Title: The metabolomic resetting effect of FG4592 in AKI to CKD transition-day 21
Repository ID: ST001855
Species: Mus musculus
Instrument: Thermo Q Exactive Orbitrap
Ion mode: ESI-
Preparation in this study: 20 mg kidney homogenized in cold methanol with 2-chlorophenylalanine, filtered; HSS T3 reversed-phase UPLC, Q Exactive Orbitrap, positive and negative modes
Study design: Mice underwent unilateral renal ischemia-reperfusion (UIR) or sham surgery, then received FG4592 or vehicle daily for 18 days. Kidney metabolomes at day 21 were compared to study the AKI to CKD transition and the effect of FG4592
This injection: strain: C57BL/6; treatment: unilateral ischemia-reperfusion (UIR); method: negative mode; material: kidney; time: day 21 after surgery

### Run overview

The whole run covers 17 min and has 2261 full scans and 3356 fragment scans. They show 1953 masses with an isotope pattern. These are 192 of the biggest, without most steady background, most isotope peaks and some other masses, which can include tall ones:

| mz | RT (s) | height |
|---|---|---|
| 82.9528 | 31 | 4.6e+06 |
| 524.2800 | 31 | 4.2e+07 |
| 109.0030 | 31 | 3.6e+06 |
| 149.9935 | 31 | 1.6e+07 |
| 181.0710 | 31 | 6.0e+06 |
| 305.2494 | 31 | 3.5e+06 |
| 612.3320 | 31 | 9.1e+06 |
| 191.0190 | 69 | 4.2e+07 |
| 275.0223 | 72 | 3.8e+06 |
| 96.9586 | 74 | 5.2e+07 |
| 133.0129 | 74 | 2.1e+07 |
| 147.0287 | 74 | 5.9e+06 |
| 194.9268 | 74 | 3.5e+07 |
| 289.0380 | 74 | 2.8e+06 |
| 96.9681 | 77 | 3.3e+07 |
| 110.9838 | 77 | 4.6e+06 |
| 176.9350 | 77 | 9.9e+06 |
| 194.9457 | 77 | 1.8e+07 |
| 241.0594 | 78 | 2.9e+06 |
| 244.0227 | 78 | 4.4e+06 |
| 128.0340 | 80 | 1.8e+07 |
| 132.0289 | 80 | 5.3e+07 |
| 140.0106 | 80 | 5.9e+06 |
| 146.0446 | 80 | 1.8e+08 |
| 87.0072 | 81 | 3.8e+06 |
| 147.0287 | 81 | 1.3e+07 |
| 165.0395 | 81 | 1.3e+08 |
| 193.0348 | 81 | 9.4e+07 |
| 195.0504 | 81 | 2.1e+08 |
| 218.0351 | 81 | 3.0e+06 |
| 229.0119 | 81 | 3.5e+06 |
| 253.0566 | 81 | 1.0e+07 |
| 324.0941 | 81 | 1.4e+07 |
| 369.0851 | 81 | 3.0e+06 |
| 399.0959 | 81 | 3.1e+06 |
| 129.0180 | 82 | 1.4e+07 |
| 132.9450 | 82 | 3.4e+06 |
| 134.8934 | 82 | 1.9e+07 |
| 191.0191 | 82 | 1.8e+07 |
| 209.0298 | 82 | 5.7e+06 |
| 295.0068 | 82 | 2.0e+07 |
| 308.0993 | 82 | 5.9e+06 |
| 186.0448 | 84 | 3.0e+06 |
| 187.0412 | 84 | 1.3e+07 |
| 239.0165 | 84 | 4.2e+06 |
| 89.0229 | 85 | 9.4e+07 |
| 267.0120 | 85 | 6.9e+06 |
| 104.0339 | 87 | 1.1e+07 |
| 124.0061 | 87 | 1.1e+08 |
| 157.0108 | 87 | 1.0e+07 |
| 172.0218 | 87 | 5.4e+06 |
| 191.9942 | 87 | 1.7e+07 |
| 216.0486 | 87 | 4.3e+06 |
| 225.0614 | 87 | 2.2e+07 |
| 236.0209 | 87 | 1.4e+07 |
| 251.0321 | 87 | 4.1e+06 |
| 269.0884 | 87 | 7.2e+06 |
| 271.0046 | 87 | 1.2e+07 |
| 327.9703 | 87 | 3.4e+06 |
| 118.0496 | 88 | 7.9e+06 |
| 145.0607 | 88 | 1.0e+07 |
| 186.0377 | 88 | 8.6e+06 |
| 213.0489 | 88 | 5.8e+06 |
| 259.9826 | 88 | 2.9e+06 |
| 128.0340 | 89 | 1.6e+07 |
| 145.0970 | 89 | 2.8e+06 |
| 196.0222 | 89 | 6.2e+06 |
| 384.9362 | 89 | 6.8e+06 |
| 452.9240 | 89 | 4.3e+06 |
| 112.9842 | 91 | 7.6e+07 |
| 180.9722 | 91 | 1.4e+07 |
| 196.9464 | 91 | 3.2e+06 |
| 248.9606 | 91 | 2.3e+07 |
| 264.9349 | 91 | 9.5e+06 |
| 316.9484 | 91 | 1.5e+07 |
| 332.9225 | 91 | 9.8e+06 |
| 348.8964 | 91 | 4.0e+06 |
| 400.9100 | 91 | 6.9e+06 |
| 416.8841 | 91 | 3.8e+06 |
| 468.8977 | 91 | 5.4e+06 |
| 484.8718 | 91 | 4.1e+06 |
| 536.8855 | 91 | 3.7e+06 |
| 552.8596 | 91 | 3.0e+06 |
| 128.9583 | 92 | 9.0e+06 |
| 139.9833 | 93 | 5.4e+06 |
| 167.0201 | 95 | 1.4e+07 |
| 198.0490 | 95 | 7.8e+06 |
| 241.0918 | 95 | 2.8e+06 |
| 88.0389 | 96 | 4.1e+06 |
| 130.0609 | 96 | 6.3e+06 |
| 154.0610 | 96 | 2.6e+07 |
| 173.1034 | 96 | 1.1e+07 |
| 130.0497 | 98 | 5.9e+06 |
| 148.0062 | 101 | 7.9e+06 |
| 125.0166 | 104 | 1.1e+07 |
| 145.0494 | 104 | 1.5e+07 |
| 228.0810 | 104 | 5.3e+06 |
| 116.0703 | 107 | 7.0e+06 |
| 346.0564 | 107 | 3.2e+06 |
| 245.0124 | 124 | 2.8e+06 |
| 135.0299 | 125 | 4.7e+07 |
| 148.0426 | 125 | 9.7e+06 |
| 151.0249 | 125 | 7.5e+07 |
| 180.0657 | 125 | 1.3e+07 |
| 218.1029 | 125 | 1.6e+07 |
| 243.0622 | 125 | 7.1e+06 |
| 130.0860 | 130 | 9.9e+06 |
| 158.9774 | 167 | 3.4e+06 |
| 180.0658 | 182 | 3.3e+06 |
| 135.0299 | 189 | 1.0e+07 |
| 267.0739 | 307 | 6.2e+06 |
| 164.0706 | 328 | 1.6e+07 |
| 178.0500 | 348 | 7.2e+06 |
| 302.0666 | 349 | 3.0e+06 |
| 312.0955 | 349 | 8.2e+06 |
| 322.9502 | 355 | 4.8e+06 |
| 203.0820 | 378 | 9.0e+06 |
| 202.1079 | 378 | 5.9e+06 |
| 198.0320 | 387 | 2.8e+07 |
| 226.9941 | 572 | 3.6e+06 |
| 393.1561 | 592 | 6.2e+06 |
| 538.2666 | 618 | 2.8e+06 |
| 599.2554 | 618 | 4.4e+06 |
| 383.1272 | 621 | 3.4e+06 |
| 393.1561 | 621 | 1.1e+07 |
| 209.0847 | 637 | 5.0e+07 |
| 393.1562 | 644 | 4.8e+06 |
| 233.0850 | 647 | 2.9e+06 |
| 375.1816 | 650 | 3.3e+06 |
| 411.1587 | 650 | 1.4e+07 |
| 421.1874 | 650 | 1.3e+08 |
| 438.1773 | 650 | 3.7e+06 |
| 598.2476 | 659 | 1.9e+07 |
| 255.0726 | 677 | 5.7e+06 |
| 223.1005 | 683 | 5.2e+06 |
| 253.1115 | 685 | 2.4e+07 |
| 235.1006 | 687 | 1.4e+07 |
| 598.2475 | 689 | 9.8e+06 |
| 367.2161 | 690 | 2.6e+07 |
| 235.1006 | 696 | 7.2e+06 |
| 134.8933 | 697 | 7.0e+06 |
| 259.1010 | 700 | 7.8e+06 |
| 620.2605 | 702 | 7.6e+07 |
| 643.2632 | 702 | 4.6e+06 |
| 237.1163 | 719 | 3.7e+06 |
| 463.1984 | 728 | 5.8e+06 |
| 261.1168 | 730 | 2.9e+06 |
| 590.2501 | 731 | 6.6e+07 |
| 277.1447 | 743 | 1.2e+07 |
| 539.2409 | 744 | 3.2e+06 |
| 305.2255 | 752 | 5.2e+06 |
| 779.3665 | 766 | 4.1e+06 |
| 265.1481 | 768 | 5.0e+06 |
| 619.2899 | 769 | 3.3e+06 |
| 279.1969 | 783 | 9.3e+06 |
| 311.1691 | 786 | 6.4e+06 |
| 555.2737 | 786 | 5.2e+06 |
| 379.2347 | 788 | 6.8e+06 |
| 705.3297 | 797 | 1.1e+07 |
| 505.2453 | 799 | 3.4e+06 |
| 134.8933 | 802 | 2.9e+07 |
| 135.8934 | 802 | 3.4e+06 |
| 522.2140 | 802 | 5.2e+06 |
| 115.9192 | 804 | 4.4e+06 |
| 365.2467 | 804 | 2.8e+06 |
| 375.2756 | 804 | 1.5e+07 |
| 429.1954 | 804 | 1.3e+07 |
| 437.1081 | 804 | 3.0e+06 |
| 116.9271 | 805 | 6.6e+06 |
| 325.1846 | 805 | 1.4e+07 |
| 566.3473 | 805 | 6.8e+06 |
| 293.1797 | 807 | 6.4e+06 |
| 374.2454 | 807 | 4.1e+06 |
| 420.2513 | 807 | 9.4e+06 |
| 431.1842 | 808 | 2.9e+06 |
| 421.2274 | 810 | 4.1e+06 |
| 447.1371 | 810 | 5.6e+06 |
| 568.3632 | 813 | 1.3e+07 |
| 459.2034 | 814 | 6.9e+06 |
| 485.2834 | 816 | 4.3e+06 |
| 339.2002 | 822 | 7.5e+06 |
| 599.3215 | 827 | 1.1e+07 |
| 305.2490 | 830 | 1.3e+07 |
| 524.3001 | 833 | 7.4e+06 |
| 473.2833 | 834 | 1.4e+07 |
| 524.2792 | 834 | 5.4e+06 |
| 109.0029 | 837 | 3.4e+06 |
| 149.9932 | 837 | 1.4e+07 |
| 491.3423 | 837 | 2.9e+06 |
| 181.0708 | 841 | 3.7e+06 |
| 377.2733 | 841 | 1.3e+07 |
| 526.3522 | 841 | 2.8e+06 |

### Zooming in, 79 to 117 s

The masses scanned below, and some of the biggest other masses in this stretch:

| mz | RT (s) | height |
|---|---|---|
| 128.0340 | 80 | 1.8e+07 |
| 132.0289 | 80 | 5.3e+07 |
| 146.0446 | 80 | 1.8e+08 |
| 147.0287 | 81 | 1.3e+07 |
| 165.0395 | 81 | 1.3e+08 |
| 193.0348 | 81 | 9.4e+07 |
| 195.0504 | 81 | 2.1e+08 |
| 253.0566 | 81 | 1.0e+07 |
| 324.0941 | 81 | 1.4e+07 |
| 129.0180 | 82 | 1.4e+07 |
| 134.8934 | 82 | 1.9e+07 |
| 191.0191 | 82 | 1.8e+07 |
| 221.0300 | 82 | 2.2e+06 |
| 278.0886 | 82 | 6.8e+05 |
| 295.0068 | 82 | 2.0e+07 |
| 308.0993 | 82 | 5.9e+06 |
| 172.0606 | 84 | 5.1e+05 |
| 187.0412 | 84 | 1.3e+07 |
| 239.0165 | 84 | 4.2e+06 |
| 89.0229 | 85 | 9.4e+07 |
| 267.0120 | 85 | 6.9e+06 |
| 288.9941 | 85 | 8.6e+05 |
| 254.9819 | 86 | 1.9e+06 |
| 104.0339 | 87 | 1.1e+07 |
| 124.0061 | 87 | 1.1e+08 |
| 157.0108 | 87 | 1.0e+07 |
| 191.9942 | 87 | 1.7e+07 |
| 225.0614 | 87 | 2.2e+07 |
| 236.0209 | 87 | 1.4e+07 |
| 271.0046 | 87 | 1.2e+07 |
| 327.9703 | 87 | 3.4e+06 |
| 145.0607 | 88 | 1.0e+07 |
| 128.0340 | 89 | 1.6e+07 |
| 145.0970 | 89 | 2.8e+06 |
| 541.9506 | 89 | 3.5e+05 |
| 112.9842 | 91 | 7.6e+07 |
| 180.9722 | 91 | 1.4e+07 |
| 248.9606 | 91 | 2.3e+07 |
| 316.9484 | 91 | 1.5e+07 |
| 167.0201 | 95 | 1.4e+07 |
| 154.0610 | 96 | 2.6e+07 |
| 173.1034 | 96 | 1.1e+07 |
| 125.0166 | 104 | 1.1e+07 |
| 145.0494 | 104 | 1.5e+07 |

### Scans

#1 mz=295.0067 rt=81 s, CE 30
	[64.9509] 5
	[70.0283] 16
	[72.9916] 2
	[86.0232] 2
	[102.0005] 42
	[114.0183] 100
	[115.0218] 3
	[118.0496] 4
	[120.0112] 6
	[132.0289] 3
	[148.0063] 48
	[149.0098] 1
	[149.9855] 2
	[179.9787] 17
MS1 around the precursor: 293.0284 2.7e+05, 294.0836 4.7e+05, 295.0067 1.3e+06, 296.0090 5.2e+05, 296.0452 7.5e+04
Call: Small ions: 114.0183 C4H4NO3-, 70.0283 C3H4NO-.

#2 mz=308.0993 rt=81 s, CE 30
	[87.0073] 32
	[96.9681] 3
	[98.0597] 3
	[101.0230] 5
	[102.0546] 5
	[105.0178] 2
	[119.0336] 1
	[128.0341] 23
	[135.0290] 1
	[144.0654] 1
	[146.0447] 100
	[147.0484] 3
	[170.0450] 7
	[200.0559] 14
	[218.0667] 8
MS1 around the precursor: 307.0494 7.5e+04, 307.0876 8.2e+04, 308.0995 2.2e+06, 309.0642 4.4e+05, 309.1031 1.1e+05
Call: Tentatively N-acetylneuraminate, CC(=O)NC1C(O)CC(O)(C(=O)O)OC1C(O)C(O)CO (C11H19NO9, [M-H]-). Estimated probability 0.50. Likely class: Organooxygen compounds.
Peaks: m/z 87.0073 C3H3O3- | m/z 101.0230 C4H5O3- | m/z 102.0546 C4H8NO2- | m/z 128.0341 C5H6NO3- loss of C6H12O6 | m/z 146.0447 C5H8NO4- loss of C6H10O5 | m/z 170.0450 C7H8NO4- loss of C4H10O5 | m/z 200.0559 C8H10NO5- loss of C3H8O4 | m/z 218.0667 C8H12NO6- loss of C3H6O3
Ranked candidates for C11H19NO9 [M-H]-: N-acetylneuraminate, CC(=O)NC1C(O)CC(O)(C(=O)O)OC1C(O)C(O)CO (50%) | Aceneuramic acid, CC(=O)NC(C(O)CC(=O)C(=O)O)C(O)C(O)C(O)CO (15%) | 3-acetyl-5-amino-4,6,7,8,9-pentahydroxy-2-oxononanoic acid, CC(=O)C(C(=O)C(=O)O)C(O)C(N)C(O)C(O)C(O)CO (9%) | NC(CCC(=O)O)C(=O)OC(C=O)C(O)C(O)C(O)CO (6%) | none of these (20%)

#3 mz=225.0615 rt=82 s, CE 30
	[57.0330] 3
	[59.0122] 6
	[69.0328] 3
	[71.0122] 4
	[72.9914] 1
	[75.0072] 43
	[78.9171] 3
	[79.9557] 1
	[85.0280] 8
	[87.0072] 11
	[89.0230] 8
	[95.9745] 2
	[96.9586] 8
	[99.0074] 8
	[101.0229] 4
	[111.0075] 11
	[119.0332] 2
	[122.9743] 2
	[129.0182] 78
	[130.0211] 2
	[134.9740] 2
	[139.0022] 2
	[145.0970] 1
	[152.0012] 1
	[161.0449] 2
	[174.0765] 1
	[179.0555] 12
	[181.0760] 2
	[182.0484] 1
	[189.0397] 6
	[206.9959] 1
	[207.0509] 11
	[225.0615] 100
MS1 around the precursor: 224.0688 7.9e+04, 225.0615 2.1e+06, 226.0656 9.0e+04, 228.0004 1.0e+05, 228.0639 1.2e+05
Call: Composition C7H13O8-; not identified further. Estimated probability 1.00. Likely class: Organooxygen compounds.
Peaks: m/z 57.0330 C3H5O- loss of C4H8O7 | m/z 59.0122 C2H3O2- loss of C5H10O6 | m/z 71.0122 C3H3O2- loss of C4H10O6 | m/z 75.0072 C2H3O3- loss of C5H10O5 | m/z 85.0280 C4H5O2- loss of C3H8O6 | m/z 87.0072 C3H3O3- loss of C4H10O5 | m/z 89.0230 C3H5O3- loss of C4H8O5 | m/z 99.0074 C4H3O3- | m/z 101.0229 C4H5O3- loss of C3H8O5 | m/z 111.0075 C5H3O3- | m/z 129.0182 C5H5O4- | m/z 179.0555 C6H11O6- loss of CH2O2 | m/z 189.0397 C7H9O6- loss of 2 H2O | m/z 207.0509 C7H11O7- loss of H2O | m/z 225.0615 precursor

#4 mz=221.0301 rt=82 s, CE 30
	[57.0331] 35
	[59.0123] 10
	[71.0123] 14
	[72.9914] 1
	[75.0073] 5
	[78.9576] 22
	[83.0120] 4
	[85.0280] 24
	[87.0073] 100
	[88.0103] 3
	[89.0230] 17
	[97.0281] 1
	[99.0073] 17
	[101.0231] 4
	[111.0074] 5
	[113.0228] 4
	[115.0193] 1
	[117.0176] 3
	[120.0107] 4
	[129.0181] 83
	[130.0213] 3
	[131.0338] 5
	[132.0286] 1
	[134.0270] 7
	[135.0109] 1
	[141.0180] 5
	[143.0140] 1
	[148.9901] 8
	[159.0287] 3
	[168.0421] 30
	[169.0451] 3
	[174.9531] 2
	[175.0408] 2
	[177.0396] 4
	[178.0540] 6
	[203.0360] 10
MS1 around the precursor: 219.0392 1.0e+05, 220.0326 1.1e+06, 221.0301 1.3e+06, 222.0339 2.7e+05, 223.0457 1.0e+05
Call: Composition C7H9O8-; not identified further. Estimated probability 0.99.
Peaks: m/z 57.0331 C3H5O- loss of C4H4O7 | m/z 59.0123 C2H3O2- loss of C5H6O6 | m/z 71.0123 C3H3O2- loss of C4H6O6 | m/z 75.0073 C2H3O3- loss of C5H6O5 | m/z 85.0280 C4H5O2- loss of C3H4O6 | m/z 87.0073 C3H3O3- loss of C4H6O5 | m/z 89.0230 C3H5O3- loss of C4H4O5 | m/z 99.0073 C4H3O3- loss of C3H6O5 | m/z 101.0231 C4H5O3- loss of C3H4O5 | m/z 111.0074 C5H3O3- loss of C2H6O5 | m/z 113.0228 C5H5O3- loss of C2H4O5 | m/z 129.0181 C5H5O4- loss of C2H4O4 | m/z 131.0338 C5H7O4- loss of C2H2O4 | m/z 141.0180 C6H5O4- loss of CH4O4

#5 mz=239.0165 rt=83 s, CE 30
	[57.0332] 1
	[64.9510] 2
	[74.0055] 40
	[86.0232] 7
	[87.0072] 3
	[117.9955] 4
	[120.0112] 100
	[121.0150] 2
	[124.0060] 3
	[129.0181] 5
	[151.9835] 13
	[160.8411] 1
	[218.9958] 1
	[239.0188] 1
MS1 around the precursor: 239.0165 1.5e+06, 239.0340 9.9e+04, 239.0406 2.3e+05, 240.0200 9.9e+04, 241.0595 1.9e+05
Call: [M-H]- of Cystine (C6H12N2O4S2); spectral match. NC(CSSCC(N)C(=O)O)C(=O)O.
Peaks: m/z 64.9510 HS2- loss of C6H10N2O4 | m/z 74.0055 C2H4NS- loss of C4H7NO4S | m/z 86.0232 C3H4NO2- loss of C3H7NO2S2 | m/z 117.9955 C3H4NO2S- loss of C3H7NO2S | m/z 120.0112 C3H6NO2S- loss of C3H5NO2S | m/z 151.9835 C3H6NO2S2- loss of C3H5NO2

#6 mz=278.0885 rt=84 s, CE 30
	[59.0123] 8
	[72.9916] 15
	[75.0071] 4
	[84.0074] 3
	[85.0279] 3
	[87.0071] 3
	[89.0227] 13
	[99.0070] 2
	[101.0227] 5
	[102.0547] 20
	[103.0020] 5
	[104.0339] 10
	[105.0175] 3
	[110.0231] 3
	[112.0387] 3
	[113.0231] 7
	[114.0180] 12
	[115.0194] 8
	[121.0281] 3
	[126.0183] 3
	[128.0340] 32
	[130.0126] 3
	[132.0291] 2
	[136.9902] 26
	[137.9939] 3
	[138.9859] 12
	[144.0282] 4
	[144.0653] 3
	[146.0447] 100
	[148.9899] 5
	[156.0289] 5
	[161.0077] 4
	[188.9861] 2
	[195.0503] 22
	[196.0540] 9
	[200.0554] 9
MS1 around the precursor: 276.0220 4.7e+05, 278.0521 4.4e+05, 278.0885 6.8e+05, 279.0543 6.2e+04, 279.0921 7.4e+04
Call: Best ion formula, uncertain: C10H16NO8-. Another ion of the same compound would help confirm this. Estimated probability 0.86.
Peaks: m/z 59.0123 C2H3O2- | m/z 72.9916 C2HO3- | m/z 75.0071 C2H3O3- | m/z 89.0227 C3H5O3- loss of C7H11NO5 | m/z 101.0227 C4H5O3- loss of C6H11NO5 | m/z 102.0547 C4H8NO2- loss of C6H8O6 | m/z 103.0020 C3H3O4- loss of C7H13NO4 | m/z 104.0339 C3H6NO3- loss of C7H10O5 | m/z 113.0231 C5H5O3- loss of C5H11NO5 | m/z 114.0180 C4H4NO3- loss of C6H12O5 | m/z 128.0340 C5H6NO3- loss of C5H10O5 | m/z 144.0282 C5H6NO4- loss of C5H10O4 | m/z 146.0447 C5H8NO4- loss of C5H8O4 | m/z 156.0289 C6H6NO4- loss of C4H10O4 | m/z 161.0077 C5H5O6- loss of C5H11NO2 | m/z 195.0503 C6H11O7- loss of C4H5NO | m/z 200.0554 C8H10NO5- loss of C2H6O3

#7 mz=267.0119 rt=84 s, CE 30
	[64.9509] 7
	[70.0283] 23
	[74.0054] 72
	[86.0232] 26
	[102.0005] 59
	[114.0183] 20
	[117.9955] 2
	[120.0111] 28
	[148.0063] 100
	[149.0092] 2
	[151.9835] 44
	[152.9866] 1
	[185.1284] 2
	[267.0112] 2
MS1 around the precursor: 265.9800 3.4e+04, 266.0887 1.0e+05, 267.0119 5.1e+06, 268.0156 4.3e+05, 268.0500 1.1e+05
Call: Composition C7H11N2O5S2-; not identified further. Estimated probability 1.00. Likely class: Carboxylic acids and derivatives.
Peaks: m/z 64.9509 HS2- | m/z 70.0283 C3H4NO- loss of C4H7NO4S2 | m/z 74.0054 C2H4NS- loss of C5H7NO5S | m/z 86.0232 C3H4NO2- loss of C4H7NO3S2 | m/z 102.0005 C3H4NOS- loss of C4H7NO4S | m/z 114.0183 C4H4NO3- loss of C3H7NO2S2 | m/z 120.0111 C3H6NO2S- loss of C4H5NO3S | m/z 148.0063 C4H6NO3S- loss of C3H5NO2S | m/z 151.9835 C3H6NO2S2- loss of C4H5NO3 | m/z 267.0112 precursor

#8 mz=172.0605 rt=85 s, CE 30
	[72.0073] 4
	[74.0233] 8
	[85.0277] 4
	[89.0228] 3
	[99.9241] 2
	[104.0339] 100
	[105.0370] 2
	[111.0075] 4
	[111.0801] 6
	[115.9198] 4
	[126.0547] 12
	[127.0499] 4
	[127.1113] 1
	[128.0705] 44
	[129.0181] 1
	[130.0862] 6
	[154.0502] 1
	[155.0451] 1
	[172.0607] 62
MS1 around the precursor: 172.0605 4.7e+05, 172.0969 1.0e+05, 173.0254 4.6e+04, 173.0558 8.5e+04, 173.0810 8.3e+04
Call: Composition C7H10NO4-; not identified further. Estimated probability 0.99. Likely class: Carboxylic acids and derivatives.
Peaks: m/z 74.0233 C2H4NO2- loss of C5H6O2 | m/z 104.0339 C3H6NO3- loss of C4H4O | m/z 111.0075 C5H3O3- loss of C2H7NO | m/z 126.0547 C6H8NO2- loss of CH2O2 | m/z 128.0705 C6H10NO2- loss of CO2 | m/z 172.0607 precursor

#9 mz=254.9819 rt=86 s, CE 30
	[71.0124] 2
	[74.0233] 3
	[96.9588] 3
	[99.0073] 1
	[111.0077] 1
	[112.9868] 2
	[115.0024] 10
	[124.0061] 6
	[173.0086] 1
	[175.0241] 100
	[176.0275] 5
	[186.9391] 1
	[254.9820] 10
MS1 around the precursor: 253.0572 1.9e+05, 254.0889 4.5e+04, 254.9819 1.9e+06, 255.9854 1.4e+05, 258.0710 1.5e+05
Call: Likely formula C6H8O9S ([M-H]-, ion C6H7O9S-). Estimated probability 0.98.
Peaks: m/z 115.0024 C4H3O4- loss of C2H4O5S | m/z 175.0241 C6H7O6- loss of SO3 | m/z 254.9820 precursor
Ranked candidates for C6H8O9S [M-H]-: ascorbic acid 2-sulfate, O=C1OC(C(O)CO)C(O)=C1OS(=O)(=O)O (26%) | Ascorbic acid 3-sulfate, O=C1OC(C(O)CO)C(OS(=O)(=O)O)=C1O (8%) | none of these (66%)

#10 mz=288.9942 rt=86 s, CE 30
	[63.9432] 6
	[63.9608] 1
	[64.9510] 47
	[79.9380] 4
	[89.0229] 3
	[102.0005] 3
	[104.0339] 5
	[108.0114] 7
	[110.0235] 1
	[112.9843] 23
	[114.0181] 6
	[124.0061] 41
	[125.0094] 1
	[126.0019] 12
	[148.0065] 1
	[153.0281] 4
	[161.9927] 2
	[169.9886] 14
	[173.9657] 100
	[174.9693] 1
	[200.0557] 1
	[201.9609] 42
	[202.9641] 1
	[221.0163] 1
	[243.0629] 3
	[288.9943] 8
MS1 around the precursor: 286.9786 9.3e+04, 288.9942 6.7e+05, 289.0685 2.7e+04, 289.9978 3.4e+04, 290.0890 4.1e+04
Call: Likely formula C7H12N2O5S2 ([M+Na-2H]-, ion C7H10N2NaO5S2-). Estimated probability 0.93. Likely class: Carboxylic acids and derivatives. Another ion of the same compound would help confirm this.
Peaks: m/z 64.9510 HS2- | m/z 104.0339 C3H6NO3- loss of C4H4NNaO2S2 | m/z 108.0114 C2H6NO2S- loss of C5H4NNaO3S | m/z 124.0061 C2H6NO3S- loss of C5H4NNaO2S | m/z 126.0019 C5H4NOS- loss of C2H6NNaO4S

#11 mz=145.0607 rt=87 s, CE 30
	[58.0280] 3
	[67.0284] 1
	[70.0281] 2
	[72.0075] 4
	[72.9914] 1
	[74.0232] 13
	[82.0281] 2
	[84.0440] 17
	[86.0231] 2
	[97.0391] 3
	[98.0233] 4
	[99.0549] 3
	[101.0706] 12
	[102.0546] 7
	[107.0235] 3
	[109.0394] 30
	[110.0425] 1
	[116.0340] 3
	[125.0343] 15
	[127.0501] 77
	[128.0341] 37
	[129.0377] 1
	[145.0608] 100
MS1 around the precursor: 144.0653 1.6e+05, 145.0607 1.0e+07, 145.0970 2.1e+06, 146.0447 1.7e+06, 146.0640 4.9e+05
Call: [M-H]-, C5H10N2O3, NC(=O)CCC(N)C(=O)O, Glutamine [level 2] Alternative with the same formula: Ala-gly (CC(N)C(=O)NCC(=O)O). Class: Carboxylic acids and derivatives.
Peaks: m/z 58.0280 C2H4NO- loss of C3H5NO2 | m/z 67.0284 C3H3N2- loss of C2H6O3 | m/z 70.0281 C3H4NO- loss of C2H5NO2 | m/z 72.0075 C2H2NO2- loss of C3H7NO | m/z 72.9914 C2HO3- loss of C3H8N2 | m/z 74.0232 C2H4NO2- loss of C3H5NO | m/z 82.0281 C4H4NO- loss of CH5NO2 | m/z 84.0440 C4H6NO- loss of CH3NO2 | m/z 86.0231 C3H4NO2- loss of C2H5NO | m/z 97.0391 C4H5N2O- loss of CH4O2 | m/z 98.0233 C4H4NO2- loss of CH5NO | m/z 99.0549 C4H7N2O- loss of CH2O2 | m/z 101.0706 C4H9N2O- loss of CO2 | m/z 102.0546 C4H8NO2- loss of HNCO | m/z 109.0394 C5H5N2O- loss of 2 H2O | m/z 116.0340 C4H6NO3- loss of CH3N | m/z 127.0501 C5H7N2O2- loss of H2O | m/z 128.0341 C5H6NO3- loss of NH3 | m/z 145.0608 precursor

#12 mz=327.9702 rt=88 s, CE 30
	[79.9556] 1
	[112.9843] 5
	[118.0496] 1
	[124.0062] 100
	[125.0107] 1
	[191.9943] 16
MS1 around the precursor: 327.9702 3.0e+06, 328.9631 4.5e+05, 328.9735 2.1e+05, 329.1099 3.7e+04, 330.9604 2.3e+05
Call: Tentative formulas, best first: C10H6N3O6S2-, score 0.28.

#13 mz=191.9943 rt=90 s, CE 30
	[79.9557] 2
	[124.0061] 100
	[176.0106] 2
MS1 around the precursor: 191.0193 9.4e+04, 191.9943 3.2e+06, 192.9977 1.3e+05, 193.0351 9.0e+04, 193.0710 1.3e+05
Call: Likely Taurine, NCCS(=O)(=O)O (C2H7NO3S, [M-H+HCOONa]-). Estimated probability 0.88. Likely class: Organic sulfonic acids and derivatives. Another ion of the same compound would help confirm this.
Peaks: m/z 124.0061 C2H6NO3S- taurine

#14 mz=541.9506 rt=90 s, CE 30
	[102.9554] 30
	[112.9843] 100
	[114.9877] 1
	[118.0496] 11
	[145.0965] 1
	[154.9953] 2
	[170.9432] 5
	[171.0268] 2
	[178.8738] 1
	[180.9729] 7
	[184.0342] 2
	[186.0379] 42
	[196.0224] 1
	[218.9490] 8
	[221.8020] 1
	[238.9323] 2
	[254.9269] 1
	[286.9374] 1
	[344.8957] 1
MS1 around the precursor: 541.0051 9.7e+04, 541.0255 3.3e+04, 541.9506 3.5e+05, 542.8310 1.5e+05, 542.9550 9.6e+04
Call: Reads as inorganic or metal-containing ion. Estimated probability 0.65.

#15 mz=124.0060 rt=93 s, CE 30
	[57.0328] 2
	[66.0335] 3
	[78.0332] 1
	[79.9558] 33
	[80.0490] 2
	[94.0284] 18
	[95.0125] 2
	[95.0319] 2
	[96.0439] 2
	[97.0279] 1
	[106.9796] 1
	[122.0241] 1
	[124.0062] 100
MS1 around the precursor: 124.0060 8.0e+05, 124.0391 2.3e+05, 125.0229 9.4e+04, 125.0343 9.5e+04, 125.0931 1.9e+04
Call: Appears at about the same time as scan 13, and together they fit one molecule, C2H7NO3S, as [M-H+HCOONa]- there and [M-H]- here. C2H7NO3S, seen as [M-H]-; assigned to Taurine, NCCS(=O)(=O)O. Estimated probability 0.97. Likely class: Organic sulfonic acids and derivatives.
Ranked candidates for C2H7NO3S [M-H]-: Taurine, NCCS(=O)(=O)O (97%) | none of these (3%)

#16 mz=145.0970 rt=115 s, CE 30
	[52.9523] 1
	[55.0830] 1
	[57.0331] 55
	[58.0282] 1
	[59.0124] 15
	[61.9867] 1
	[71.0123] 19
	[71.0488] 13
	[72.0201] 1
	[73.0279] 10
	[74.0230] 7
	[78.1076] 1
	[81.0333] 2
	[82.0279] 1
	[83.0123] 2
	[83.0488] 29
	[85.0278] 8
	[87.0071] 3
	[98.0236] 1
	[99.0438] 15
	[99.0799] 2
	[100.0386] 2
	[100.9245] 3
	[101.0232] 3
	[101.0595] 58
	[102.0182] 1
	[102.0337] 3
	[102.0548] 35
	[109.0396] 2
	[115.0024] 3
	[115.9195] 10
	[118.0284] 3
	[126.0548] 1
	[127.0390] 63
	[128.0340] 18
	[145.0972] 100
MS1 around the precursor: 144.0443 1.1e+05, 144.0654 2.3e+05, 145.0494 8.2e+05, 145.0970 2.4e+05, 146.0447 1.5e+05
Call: Likely formula C6H14N2O2 ([M-H]-, ion C6H13N2O2-). Estimated probability 0.83. The spectrum may be mixed.
Peaks: m/z 57.0331 C3H5O- loss of C3H8N2O | m/z 59.0124 C2H3O2- loss of C4H10N2 | m/z 71.0123 C3H3O2- loss of C3H10N2 | m/z 71.0488 C4H7O- loss of C2H6N2O | m/z 73.0279 C3H5O2- loss of C3H8N2 | m/z 74.0230 C2H4NO2- loss of C4H9N | m/z 83.0488 C5H7O- loss of CH6N2O | m/z 85.0278 C4H5O2- loss of C2H8N2 | m/z 99.0438 C5H7O2- loss of CH6N2 | m/z 101.0595 C5H9O2- loss of CH4N2 | m/z 102.0548 C4H8NO2- loss of C2H5N | m/z 145.0972 precursor

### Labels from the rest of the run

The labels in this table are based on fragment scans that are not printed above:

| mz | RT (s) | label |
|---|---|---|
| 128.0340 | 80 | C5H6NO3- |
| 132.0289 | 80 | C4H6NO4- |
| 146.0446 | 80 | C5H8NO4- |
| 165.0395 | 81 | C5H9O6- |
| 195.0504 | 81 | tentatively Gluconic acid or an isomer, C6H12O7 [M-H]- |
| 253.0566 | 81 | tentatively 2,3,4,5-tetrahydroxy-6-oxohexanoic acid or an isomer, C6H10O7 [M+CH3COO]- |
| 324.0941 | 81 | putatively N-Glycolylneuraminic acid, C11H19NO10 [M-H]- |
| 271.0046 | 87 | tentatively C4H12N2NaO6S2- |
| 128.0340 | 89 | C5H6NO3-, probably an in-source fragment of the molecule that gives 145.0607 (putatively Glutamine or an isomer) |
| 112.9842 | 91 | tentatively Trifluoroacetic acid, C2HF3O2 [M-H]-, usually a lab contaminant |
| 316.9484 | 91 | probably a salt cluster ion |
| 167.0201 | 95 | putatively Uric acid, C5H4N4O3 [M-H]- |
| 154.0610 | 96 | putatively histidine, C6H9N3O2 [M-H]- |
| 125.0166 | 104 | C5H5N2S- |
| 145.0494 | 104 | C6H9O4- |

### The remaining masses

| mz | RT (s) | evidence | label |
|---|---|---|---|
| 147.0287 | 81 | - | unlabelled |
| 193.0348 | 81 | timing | probably [M-H]- of the molecule that gives 253.0566 (tentatively 2,3,4,5-tetrahydroxy-6-oxohexanoic acid or an isomer) |
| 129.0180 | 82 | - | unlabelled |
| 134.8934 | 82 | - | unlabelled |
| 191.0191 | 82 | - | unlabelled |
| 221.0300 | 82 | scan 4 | C7H9O8- |
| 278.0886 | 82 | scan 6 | tentatively C10H16NO8- |
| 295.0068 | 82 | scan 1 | unlabelled |
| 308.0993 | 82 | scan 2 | tentatively N-acetylneuraminate, C11H19NO9 [M-H]- |
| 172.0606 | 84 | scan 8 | C7H10NO4- |
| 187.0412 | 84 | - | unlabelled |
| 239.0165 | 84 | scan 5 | putatively Cystine, C6H12N2O4S2 [M-H]- |
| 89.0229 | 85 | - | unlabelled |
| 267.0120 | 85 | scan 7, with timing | probably [M-H]- of the molecule that gives 288.9941 (C7H12N2O5S2) |
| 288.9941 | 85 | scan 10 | probably C7H12N2O5S2 [M+Na-2H]- |
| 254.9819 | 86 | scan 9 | probably C6H8O9S [M-H]- |
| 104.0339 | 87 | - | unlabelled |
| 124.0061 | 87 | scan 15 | Taurine, C2H7NO3S [M-H]- |
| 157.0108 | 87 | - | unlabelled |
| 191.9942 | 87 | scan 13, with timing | probably [M-H+HCOONa]- of the molecule that gives 124.0061 (Taurine) |
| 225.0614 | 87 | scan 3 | C7H13O8- |
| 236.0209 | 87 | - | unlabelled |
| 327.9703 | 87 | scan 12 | unlabelled |
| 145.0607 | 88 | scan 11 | putatively Glutamine or an isomer, C5H10N2O3 [M-H]- |
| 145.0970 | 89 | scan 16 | probably C6H14N2O2 [M-H]- (the spectrum may be mixed) |
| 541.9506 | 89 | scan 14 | probably an inorganic or metal-containing ion |
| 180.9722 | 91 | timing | probably [M-H+HCOONa]- of the molecule that gives 112.9842 (tentatively Trifluoroacetic acid), usually a lab contaminant |
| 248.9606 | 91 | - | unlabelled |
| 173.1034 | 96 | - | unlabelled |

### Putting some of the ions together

- At 81 s, 2 masses probably come from one molecule, tentatively 2,3,4,5-tetrahydroxy-6-oxohexanoic acid or an isomer (C6H10O7): 253.0566 [M+CH3COO]- and 193.0348 [M-H]-.
- At 85 s, 2 masses probably come from one molecule, C7H12N2O5S2: 288.9941 [M+Na-2H]- and 267.0120 [M-H]-.
- At 87 s, 2 masses probably come from one molecule, Taurine (C2H7NO3S): 124.0061 [M-H]- and 191.9942 [M-H+HCOONa]-.
- At 88 s, 2 masses probably come from one molecule, putatively Glutamine or an isomer (C5H10N2O3): 145.0607 [M-H]- and 128.0340 fragment.
- At 91 s, 2 masses probably come from one molecule, tentatively Trifluoroacetic acid (C2HF3O2), usually a lab contaminant: 112.9842 [M-H]- and 180.9722 [M-H+HCOONa]-.